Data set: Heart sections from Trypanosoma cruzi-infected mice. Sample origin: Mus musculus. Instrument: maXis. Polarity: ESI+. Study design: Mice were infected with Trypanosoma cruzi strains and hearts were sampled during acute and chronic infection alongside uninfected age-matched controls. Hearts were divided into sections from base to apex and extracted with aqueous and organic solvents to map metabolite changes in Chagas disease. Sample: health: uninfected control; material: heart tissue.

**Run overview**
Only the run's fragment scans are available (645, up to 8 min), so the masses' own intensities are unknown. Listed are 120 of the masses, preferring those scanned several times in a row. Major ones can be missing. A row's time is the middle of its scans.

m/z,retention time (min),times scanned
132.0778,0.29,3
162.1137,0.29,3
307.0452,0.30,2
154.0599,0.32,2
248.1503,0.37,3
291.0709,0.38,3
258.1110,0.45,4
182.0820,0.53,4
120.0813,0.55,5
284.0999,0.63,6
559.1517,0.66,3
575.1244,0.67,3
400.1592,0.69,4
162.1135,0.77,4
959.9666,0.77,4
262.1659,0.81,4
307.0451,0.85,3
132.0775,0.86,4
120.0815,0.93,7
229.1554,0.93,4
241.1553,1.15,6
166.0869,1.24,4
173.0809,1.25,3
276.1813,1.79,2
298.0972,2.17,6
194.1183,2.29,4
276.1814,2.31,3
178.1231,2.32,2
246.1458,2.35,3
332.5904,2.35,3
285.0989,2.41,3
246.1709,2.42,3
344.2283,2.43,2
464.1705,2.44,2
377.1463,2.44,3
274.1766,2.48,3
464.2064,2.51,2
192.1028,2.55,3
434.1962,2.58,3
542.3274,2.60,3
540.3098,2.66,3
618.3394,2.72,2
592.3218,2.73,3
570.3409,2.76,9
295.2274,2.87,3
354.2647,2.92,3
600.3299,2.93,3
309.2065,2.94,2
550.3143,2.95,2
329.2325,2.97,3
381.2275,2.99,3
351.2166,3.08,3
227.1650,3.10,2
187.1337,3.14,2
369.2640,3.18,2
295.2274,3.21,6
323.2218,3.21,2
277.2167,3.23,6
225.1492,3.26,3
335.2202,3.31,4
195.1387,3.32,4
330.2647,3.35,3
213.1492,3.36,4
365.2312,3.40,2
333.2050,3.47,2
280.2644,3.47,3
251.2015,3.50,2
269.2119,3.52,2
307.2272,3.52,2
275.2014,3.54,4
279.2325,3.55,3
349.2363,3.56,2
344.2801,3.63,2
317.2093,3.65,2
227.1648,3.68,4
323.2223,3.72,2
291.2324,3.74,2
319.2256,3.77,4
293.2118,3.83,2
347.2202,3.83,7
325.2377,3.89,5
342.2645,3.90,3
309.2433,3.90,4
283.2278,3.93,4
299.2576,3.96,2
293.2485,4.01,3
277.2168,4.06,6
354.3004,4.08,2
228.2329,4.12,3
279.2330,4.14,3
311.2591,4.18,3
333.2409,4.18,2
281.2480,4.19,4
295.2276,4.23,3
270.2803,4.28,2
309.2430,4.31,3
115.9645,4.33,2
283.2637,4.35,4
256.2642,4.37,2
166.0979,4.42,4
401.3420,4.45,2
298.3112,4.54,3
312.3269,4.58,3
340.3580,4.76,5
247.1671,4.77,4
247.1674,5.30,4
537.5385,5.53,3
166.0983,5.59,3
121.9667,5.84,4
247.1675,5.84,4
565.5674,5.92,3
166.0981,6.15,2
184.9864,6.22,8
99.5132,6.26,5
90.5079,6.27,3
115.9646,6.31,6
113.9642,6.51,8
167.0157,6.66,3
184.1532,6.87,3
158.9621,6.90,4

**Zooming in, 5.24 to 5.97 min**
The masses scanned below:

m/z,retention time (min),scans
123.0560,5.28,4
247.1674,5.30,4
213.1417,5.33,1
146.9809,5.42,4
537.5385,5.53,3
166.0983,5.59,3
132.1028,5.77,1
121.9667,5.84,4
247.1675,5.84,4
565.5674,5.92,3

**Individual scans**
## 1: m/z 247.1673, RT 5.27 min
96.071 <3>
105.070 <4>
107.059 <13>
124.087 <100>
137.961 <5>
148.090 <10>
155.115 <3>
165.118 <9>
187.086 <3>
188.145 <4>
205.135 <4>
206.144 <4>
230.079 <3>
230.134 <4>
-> The ion is C12H19N6+. A better scan would help confirm this.
Fragment ions: 105.070 = C8H9+; 107.059 = C6H7N2+; 124.087 = C6H10N3+

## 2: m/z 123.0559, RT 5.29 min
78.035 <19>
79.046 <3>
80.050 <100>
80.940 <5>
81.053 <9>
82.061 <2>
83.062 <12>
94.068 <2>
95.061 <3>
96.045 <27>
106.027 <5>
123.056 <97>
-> Likely Nicotinamide, NC(=O)c1cccnc1 (C6H6N2O, [M+H]+). Likely class: Pyridines and derivatives.
Fragment ions: 78.035 = C5H4N+ loss of CH3NO; 80.050 = C5H6N+ loss of HNCO; 96.045 = C5H6NO+ loss of HCN; 106.027 = C6H4NO+ loss of NH3; 123.056 = precursor
Candidates for C6H6N2O [M+H]+, with the chance of each: 0.88 Nicotinamide, NC(=O)c1cccnc1; 0.06 Isonicotinamide, NC(=O)c1ccncc1; 0.06 something else

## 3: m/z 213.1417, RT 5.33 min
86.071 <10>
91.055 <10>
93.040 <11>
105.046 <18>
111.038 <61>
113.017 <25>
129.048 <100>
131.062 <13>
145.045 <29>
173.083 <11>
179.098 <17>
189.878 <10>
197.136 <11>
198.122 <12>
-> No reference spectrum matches. Formula: undetermined. Low-mass fragments fit 91.055 C7H7+.

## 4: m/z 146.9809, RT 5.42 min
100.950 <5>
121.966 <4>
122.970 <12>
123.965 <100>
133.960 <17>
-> Reads as inorganic or metal-containing ion.

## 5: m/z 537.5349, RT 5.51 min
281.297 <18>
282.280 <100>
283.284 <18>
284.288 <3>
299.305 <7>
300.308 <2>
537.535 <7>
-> [M+H]+ of C34H68N2O2; a weak lead is N-[2-(hexadecanoylamino)ethyl]hexadecanamide, CCCCCCCCCCCCCCCC(=O)NCCNC(=O)CCCCCCCCCCCCCCC or something close to it. Likely class: Fatty Acyls.
Fragment ions: 281.297 = C18H37N2+; 282.280 = C18H36NO+; 299.305 = C18H39N2O+; 537.535 = precursor

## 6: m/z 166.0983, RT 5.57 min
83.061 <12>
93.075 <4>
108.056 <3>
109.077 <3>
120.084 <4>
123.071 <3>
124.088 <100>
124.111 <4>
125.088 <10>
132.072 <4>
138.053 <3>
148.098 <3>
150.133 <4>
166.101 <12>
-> Likely formula C8H11N3O ([M+H]+, ion C8H12N3O+). Likely class: Organonitrogen compounds. A better scan would help confirm this.
Fragment ions: 83.061 = C4H7N2+ loss of C4H5NO; 124.088 = C6H10N3+ loss of C2H2O

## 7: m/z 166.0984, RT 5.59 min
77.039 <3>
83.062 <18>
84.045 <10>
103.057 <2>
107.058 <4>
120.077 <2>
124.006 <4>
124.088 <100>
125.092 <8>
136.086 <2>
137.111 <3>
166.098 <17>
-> Likely formula C8H11N3O ([M+H]+, ion C8H12N3O+).
Fragment ions: 83.062 = C4H7N2+ loss of C4H5NO; 84.045 = C4H6NO+ loss of C4H6N2; 124.088 = C6H10N3+ loss of C2H2O; 166.098 = precursor
Candidates for C8H11N3O [M+H]+, with the chance of each: 0.05 N-(4,6-dimethylpyrimidin-2-yl)acetamide, CC(=O)Nc1nc(C)cc(C)n1; 0.05 N-(2,5-dimethylpyrimidin-4-yl)acetamide, CC(=O)Nc1nc(C)ncc1C (in silico); 0.90 something else

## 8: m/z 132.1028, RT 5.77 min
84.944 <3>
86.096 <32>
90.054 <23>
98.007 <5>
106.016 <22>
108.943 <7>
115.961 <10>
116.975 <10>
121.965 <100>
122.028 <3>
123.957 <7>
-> The ion is C6H14NO2+. A better scan would help confirm this. Much of the strong signal is not assigned to this ion.

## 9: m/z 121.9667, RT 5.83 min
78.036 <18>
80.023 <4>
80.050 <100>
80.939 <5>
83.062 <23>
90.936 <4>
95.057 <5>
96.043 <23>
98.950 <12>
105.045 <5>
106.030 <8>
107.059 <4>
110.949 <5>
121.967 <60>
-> Reads as inorganic or metal-containing ion. A better scan would help confirm this.

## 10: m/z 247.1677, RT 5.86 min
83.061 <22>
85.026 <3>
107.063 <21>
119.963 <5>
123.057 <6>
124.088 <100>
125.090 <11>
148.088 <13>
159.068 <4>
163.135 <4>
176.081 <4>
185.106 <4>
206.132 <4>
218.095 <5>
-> Ion formula probably C12H19N6+.
Fragment ions: 83.061 = C4H7N2+; 124.088 = C6H10N3+; 148.088 = C8H10N3+ loss of C4H9N3; 159.068 = C8H7N4+ loss of C4H12N2

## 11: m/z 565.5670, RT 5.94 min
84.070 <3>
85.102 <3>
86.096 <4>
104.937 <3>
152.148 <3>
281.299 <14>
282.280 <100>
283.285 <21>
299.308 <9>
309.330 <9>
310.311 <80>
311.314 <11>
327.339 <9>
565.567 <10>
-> Likely N-[2-(hexadecanoylamino)ethyl]octadecanamide, CCCCCCCCCCCCCCCCCC(=O)NCCNC(=O)CCCCCCCCCCCCCCC or a close isomer (C36H72N2O2, [M+H]+).
Fragment ions: 282.280 = C18H36NO+; 299.308 = C18H39N2O+; 309.330 = C20H41N2+; 310.311 = C20H40NO+; 327.339 = C20H43N2O+; 565.567 = precursor

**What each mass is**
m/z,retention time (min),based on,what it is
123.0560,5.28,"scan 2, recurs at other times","likely Nicotinamide, C6H6N2O [M+H]+ (perhaps background, or a peak's tail)"
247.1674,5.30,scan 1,probably C12H19N6+
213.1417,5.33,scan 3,unknown
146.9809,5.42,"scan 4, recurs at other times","probably an inorganic or metal-containing ion (perhaps background, or a peak's tail)"
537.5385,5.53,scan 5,"tentatively N-[2-(hexadecanoylamino)ethyl]hexadecanamide or an isomer, C34H68N2O2 [M+H]+, usually a lab contaminant"
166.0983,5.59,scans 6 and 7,probably C8H11N3O [M+H]+
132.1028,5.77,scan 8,probably C6H14NO2+ (the spectrum may be mixed)
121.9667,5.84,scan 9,probably an inorganic or metal-containing ion
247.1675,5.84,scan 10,tentatively C12H19N6+
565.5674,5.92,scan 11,"likely N-[2-(hexadecanoylamino)ethyl]octadecanamide or an isomer, C36H72N2O2 [M+H]+, usually a lab contaminant"